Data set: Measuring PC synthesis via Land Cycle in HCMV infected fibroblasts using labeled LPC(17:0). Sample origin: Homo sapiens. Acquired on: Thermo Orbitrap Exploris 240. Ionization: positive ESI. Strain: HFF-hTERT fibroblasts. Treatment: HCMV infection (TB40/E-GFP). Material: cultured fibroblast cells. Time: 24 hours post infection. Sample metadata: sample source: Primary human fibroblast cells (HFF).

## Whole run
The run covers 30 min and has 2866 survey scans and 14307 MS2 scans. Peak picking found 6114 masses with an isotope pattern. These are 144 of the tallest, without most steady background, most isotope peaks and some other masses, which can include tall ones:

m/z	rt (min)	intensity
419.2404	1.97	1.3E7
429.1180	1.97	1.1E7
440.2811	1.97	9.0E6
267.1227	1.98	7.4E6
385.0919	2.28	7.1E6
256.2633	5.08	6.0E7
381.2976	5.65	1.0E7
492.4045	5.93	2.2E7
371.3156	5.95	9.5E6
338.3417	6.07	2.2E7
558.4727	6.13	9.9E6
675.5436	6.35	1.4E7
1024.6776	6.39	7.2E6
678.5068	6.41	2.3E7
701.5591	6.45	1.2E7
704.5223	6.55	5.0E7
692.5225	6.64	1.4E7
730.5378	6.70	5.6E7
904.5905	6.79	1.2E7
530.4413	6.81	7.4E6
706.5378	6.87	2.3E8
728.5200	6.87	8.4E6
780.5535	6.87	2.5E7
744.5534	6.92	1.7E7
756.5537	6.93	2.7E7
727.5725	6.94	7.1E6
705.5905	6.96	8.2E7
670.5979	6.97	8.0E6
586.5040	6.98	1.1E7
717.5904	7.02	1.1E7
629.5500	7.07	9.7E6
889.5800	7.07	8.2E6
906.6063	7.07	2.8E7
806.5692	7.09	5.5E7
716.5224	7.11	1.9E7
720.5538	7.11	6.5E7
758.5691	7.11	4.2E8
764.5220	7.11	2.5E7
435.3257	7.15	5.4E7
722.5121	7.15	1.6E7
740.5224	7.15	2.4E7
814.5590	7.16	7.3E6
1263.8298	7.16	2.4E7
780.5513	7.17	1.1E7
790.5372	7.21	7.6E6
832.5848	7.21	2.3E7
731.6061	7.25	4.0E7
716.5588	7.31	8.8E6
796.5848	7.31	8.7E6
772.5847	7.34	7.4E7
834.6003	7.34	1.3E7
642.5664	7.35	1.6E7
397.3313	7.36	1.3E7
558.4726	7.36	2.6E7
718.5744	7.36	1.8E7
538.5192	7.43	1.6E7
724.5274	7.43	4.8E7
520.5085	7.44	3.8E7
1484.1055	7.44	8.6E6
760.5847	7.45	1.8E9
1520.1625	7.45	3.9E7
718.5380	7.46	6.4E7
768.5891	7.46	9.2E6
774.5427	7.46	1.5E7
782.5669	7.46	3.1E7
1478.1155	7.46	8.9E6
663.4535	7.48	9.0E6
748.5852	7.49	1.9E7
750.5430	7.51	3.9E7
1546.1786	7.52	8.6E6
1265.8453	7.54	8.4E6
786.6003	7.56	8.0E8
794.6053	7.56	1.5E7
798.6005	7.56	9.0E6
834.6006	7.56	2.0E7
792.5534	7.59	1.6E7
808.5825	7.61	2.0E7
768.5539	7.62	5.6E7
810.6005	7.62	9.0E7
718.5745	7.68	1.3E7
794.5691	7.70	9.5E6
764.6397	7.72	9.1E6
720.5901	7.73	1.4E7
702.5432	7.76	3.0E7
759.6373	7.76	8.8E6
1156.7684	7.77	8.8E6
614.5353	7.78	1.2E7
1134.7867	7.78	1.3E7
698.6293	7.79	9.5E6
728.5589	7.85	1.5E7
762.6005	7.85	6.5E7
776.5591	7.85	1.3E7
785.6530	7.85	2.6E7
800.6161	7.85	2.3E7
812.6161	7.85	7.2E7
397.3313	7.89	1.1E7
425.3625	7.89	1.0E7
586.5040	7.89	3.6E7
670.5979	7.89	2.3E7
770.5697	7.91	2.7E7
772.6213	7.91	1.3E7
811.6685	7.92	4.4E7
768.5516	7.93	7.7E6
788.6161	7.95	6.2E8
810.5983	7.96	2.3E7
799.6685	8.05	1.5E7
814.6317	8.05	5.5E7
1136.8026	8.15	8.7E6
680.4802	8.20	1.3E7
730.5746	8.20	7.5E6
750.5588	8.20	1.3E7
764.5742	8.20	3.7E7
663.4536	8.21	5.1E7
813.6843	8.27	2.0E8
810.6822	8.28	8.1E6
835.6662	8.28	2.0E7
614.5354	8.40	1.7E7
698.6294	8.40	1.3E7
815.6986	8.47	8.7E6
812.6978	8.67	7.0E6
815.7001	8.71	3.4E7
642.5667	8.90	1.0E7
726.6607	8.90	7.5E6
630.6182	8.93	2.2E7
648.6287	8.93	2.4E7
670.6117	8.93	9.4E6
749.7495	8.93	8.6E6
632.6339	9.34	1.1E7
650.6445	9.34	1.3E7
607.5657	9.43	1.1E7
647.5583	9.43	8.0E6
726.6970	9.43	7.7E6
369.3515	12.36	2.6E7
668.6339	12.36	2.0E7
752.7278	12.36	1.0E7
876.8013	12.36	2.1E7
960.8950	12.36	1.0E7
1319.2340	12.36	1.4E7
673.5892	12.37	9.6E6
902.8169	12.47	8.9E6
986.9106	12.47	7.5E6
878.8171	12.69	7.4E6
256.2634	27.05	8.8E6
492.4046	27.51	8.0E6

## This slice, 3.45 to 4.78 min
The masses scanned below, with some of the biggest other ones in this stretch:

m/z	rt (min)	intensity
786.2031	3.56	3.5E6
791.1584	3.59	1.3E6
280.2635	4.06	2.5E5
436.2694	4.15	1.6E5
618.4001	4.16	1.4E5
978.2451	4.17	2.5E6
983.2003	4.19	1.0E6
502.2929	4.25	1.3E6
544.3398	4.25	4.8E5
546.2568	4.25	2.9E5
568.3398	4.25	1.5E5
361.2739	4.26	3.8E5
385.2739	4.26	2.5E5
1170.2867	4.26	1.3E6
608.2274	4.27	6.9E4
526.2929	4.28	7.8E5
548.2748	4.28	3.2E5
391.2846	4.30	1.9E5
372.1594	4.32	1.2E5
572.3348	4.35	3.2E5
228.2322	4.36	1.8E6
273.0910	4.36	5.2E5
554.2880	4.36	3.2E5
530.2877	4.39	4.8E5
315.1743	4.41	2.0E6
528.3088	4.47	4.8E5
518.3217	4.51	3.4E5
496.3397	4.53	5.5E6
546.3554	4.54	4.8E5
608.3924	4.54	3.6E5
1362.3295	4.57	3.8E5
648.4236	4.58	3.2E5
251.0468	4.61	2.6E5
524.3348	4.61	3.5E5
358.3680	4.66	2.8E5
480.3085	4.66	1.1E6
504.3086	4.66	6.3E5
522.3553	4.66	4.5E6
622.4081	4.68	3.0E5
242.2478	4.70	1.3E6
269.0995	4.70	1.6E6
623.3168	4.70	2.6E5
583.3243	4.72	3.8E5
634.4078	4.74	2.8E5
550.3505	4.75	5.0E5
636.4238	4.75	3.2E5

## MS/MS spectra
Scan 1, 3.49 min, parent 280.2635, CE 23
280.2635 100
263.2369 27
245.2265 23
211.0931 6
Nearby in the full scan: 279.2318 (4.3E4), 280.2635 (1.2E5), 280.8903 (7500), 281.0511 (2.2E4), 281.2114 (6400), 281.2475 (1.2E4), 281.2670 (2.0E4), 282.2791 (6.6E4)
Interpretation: Ion formula C18H34NO+; adduct and structure open. (p = 1.00)

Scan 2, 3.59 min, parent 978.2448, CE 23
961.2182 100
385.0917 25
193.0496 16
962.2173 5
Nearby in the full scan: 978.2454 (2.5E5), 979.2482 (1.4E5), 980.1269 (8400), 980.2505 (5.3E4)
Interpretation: Mass differences fit NH3 to 961.2182. [M+NH4]+ of C50H40O20, probably O=C1OCCOC(=O)c2ccc(cc2)C(=O)OCCOC(=O)c2ccc(cc2)C(=O)OCCOC(=O)c2ccc(cc2)C(=O)OCCOC(=O)c2ccc(cc2)C(=O)OCCOC(=O)c2ccc1cc2. (p = 0.80).
Ranked candidates for C50H40O20 [M+NH4]+: O=C1OCCOC(=O)c2ccc(cc2)C(=O)OCCOC(=O)c2ccc(cc2)C(=O)OCCOC(=O)c2ccc(cc2)C(=O)OCCOC(=O)c2ccc(cc2)C(=O)OCCOC(=O)c2ccc1cc2 80%; something else 20%

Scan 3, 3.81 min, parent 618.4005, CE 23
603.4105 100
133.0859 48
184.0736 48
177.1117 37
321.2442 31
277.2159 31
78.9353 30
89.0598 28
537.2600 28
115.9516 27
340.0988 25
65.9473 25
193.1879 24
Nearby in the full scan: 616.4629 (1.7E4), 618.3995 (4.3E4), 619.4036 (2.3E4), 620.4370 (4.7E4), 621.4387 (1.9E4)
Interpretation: No confident formula. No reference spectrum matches.

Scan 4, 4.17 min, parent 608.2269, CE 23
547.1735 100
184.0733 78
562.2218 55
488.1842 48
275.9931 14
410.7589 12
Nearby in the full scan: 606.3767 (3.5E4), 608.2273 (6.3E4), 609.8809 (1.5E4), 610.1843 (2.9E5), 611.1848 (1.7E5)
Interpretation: Mass differences fit CH2O2 to 562.2218. Ranked ion formulas (unconfirmed): C28H38N3O10S+, score 0.32. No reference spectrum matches.

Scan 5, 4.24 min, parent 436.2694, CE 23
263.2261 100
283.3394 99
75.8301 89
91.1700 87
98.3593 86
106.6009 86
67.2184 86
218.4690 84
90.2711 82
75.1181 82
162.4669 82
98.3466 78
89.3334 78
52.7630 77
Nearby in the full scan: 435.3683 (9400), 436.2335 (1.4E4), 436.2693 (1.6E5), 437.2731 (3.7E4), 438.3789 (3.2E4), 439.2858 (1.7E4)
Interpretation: Ion formula probably C24H38NO6+. This scan alone may not settle the call. Some main peaks are unassigned, so the spectrum may be mixed.

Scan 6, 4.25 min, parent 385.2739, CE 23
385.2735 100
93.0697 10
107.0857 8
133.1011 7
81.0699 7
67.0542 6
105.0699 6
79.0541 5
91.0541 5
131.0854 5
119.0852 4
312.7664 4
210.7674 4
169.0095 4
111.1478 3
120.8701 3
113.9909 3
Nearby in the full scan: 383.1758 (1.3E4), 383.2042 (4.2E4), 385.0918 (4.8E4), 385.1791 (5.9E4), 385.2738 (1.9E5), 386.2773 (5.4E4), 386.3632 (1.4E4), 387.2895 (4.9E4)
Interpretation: Ion formula probably C25H37O3+. (p = 0.81)

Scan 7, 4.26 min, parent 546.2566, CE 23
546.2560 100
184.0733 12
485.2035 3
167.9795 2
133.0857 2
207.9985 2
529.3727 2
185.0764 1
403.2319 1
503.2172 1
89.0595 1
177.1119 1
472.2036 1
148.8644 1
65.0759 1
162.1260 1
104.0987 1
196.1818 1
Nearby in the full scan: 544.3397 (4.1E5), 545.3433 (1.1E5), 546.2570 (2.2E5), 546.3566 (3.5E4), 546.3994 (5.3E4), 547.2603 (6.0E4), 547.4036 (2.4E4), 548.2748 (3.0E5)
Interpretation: No confident formula. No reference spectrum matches.

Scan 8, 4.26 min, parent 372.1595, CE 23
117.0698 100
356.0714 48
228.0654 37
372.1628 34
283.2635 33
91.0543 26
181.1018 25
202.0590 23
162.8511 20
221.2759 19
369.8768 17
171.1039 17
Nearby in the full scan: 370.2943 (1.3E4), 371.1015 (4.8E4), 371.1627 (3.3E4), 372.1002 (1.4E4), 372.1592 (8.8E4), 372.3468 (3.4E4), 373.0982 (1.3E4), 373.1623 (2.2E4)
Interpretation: Ion formula probably C24H22NO3+. This scan alone may not settle the call. (p = 0.87)

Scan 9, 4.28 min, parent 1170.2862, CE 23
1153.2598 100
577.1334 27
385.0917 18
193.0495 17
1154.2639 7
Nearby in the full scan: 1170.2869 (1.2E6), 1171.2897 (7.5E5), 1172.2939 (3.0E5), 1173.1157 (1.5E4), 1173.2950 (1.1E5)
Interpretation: Mass differences fit NH3 to 1153.2598. [M+NH4]+ of C60H48O24; best candidate, uncertain: O=C1OCCOC(=O)c2ccc(cc2)C(=O)OCCOC(=O)c2ccc(cc2)C(=O)OCCOC(=O)c2ccc(cc2)C(=O)OCCOC(=O)c2ccc(cc2)C(=O)OCCOC(=O)c2ccc(cc2)C(=O)OCCOC(=O)c2ccc1cc2. (p = 0.67).
Ranked candidates for C60H48O24 [M+NH4]+: O=C1OCCOC(=O)c2ccc(cc2)C(=O)OCCOC(=O)c2ccc(cc2)C(=O)OCCOC(=O)c2ccc(cc2)C(=O)OCCOC(=O)c2ccc(cc2)C(=O)OCCOC(=O)c2ccc(cc2)C(=O)OCCOC(=O)c2ccc1cc2 67%; something else 33%

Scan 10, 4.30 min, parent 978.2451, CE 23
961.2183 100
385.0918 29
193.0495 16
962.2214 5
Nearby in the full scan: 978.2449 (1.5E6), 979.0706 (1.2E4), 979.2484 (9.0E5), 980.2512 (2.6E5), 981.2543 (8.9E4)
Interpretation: Mass differences fit NH3 to 961.2183. [M+NH4]+ of C50H40O20, probably O=C1OCCOC(=O)c2ccc(cc2)C(=O)OCCOC(=O)c2ccc(cc2)C(=O)OCCOC(=O)c2ccc(cc2)C(=O)OCCOC(=O)c2ccc(cc2)C(=O)OCCOC(=O)c2ccc1cc2. (p = 0.80).
Ranked candidates for C50H40O20 [M+NH4]+: O=C1OCCOC(=O)c2ccc(cc2)C(=O)OCCOC(=O)c2ccc(cc2)C(=O)OCCOC(=O)c2ccc(cc2)C(=O)OCCOC(=O)c2ccc(cc2)C(=O)OCCOC(=O)c2ccc1cc2 80%; something else 20%

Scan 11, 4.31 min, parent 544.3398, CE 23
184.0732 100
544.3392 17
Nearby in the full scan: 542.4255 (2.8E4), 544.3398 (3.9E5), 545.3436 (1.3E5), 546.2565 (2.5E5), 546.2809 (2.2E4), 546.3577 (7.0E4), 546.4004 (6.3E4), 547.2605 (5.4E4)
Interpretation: Probably LPC 20:4, C28H50NO7P, as [M+H]+. (p = 0.87)

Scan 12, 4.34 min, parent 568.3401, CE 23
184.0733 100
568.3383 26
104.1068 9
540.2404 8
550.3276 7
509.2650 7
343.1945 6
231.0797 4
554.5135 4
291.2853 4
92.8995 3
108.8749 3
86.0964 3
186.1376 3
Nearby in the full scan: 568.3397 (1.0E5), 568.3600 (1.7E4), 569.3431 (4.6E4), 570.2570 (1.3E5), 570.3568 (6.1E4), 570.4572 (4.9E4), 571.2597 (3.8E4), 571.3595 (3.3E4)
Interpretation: Probably LPC 22:6, C30H50NO7P, as [M+H]+. (p = 0.82)

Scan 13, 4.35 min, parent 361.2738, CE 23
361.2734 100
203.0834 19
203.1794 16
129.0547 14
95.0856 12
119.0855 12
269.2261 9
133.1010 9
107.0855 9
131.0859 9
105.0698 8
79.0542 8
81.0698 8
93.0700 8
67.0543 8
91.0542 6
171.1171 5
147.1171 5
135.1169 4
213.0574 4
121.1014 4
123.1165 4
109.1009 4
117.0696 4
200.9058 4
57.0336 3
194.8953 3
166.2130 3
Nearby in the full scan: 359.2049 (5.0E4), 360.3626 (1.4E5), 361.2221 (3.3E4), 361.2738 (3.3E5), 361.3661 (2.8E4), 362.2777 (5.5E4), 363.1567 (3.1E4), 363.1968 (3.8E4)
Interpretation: Ion formula C23H37O3+; adduct and structure open. (p = 1.00)

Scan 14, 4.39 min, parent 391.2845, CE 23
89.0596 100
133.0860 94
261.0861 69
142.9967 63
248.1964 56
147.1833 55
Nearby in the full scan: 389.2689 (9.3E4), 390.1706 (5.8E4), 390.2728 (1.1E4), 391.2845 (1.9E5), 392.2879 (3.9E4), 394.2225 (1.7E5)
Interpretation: Ion formula probably C24H39O4+.

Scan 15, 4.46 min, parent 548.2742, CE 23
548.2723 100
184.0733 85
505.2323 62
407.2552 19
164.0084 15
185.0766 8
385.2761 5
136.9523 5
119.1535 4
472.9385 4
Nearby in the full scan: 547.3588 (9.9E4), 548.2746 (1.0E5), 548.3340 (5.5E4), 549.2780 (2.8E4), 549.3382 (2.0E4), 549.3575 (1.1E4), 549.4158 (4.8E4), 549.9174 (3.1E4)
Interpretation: Ion formula C27H44NNaO7P+; adduct and structure open. (p = 0.97) Likely class: Glycerophospholipids.

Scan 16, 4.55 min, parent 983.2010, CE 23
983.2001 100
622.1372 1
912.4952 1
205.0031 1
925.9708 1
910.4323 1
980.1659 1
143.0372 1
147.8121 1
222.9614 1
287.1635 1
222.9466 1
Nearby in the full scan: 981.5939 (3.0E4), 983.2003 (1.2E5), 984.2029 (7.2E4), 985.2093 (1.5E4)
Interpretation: This mass peaks at the same time as that of scan 2, and together they fit one molecule, C50H40O20, as [M+NH4]+ there and [M+Na]+ here. So this ion is probably C50H40NaO20+.

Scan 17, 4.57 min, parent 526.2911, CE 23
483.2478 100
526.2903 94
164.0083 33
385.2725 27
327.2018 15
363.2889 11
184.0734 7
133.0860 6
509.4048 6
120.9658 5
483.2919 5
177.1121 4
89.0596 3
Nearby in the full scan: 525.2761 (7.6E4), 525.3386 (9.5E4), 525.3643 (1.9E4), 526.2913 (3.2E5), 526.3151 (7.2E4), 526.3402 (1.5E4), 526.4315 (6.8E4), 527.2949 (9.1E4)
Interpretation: Mass differences fit C2H8NO4P to 385.2725. Ion formula probably C25H46NNaO7P+. (p = 0.57) Likely class: Glycerophospholipids.

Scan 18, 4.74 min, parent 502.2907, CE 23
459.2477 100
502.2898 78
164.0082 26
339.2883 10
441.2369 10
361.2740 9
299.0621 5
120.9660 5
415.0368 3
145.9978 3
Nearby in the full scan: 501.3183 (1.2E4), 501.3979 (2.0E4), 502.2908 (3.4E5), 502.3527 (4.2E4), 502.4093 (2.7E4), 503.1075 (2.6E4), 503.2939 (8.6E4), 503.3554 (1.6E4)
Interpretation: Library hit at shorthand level: LPE 18:1 | C23H46NO7P | [M+Na]+. (lysophosphatidylethanolamine)

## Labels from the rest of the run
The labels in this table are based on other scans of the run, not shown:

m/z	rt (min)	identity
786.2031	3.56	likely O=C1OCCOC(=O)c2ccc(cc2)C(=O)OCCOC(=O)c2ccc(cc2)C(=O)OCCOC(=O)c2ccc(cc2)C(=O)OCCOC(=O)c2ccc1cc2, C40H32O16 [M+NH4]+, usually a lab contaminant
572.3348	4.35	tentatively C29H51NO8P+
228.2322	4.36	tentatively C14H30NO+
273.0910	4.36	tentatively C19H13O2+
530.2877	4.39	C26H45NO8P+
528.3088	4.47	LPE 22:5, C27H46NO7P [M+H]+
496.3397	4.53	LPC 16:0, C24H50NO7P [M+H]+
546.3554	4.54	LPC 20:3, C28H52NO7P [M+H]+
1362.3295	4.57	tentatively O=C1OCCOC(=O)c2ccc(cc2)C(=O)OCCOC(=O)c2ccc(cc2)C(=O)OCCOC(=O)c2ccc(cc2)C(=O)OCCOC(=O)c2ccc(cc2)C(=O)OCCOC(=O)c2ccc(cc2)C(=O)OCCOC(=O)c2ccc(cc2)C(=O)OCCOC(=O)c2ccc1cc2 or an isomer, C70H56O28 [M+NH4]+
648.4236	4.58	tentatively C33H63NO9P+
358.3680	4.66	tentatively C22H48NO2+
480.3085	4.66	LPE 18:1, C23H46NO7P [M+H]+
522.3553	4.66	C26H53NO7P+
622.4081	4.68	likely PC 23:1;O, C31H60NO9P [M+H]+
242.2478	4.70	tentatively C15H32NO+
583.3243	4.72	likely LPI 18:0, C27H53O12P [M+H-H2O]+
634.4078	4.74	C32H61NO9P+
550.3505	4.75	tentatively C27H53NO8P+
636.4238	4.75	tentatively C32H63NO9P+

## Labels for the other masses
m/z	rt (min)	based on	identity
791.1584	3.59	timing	probably [M+Na]+ of the molecule that gives 786.2031 (C40H32O16), usually a lab contaminant
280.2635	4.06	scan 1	C18H34NO+
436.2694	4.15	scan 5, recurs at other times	tentatively C24H38NO6+ (the spectrum may be mixed) (perhaps background, or a peak's tail)
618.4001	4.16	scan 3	unknown
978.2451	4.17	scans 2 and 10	likely O=C1OCCOC(=O)c2ccc(cc2)C(=O)OCCOC(=O)c2ccc(cc2)C(=O)OCCOC(=O)c2ccc(cc2)C(=O)OCCOC(=O)c2ccc(cc2)C(=O)OCCOC(=O)c2ccc1cc2, C50H40O20 [M+NH4]+, usually a lab contaminant
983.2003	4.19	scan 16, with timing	probably [M+Na]+ of the molecule that gives 978.2451 (C50H40O20), usually a lab contaminant
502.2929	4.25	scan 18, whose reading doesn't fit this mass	unknown
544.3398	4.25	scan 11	likely LPC 20:4, C28H50NO7P [M+H]+
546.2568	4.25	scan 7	unknown
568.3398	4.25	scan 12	likely LPC 22:6, C30H50NO7P [M+H]+
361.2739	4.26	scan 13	C23H37O3+
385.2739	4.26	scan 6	tentatively C25H37O3+
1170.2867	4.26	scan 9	tentatively O=C1OCCOC(=O)c2ccc(cc2)C(=O)OCCOC(=O)c2ccc(cc2)C(=O)OCCOC(=O)c2ccc(cc2)C(=O)OCCOC(=O)c2ccc(cc2)C(=O)OCCOC(=O)c2ccc(cc2)C(=O)OCCOC(=O)c2ccc1cc2, C60H48O24 [M+NH4]+
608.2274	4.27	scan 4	unknown
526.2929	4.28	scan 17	tentatively C25H46NNaO7P+
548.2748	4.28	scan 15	C27H44NNaO7P+
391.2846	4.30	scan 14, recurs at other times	tentatively C24H39O4+ (perhaps background, or a peak's tail)
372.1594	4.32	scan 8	tentatively C24H22NO3+
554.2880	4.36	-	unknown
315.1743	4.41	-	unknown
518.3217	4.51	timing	probably [M+Na]+ of the molecule that gives 496.3397 (LPC 16:0)
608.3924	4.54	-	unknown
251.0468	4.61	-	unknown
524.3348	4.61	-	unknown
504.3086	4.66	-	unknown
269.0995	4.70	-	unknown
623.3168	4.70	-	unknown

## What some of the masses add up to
- At 3.56 min, 2 masses probably come from one molecule, likely O=C1OCCOC(=O)c2ccc(cc2)C(=O)OCCOC(=O)c2ccc(cc2)C(=O)OCCOC(=O)c2ccc(cc2)C(=O)OCCOC(=O)c2ccc1cc2 (C40H32O16), usually a lab contaminant: 786.2031 [M+NH4]+ and 791.1584 [M+Na]+.
- At 4.17 min, 2 masses probably come from one molecule, likely O=C1OCCOC(=O)c2ccc(cc2)C(=O)OCCOC(=O)c2ccc(cc2)C(=O)OCCOC(=O)c2ccc(cc2)C(=O)OCCOC(=O)c2ccc(cc2)C(=O)OCCOC(=O)c2ccc1cc2 (C50H40O20), usually a lab contaminant: 978.2451 [M+NH4]+ and 983.2003 [M+Na]+.
- At 4.53 min, 2 masses probably come from one molecule, LPC 16:0 (C24H50NO7P): 496.3397 [M+H]+ and 518.3217 [M+Na]+.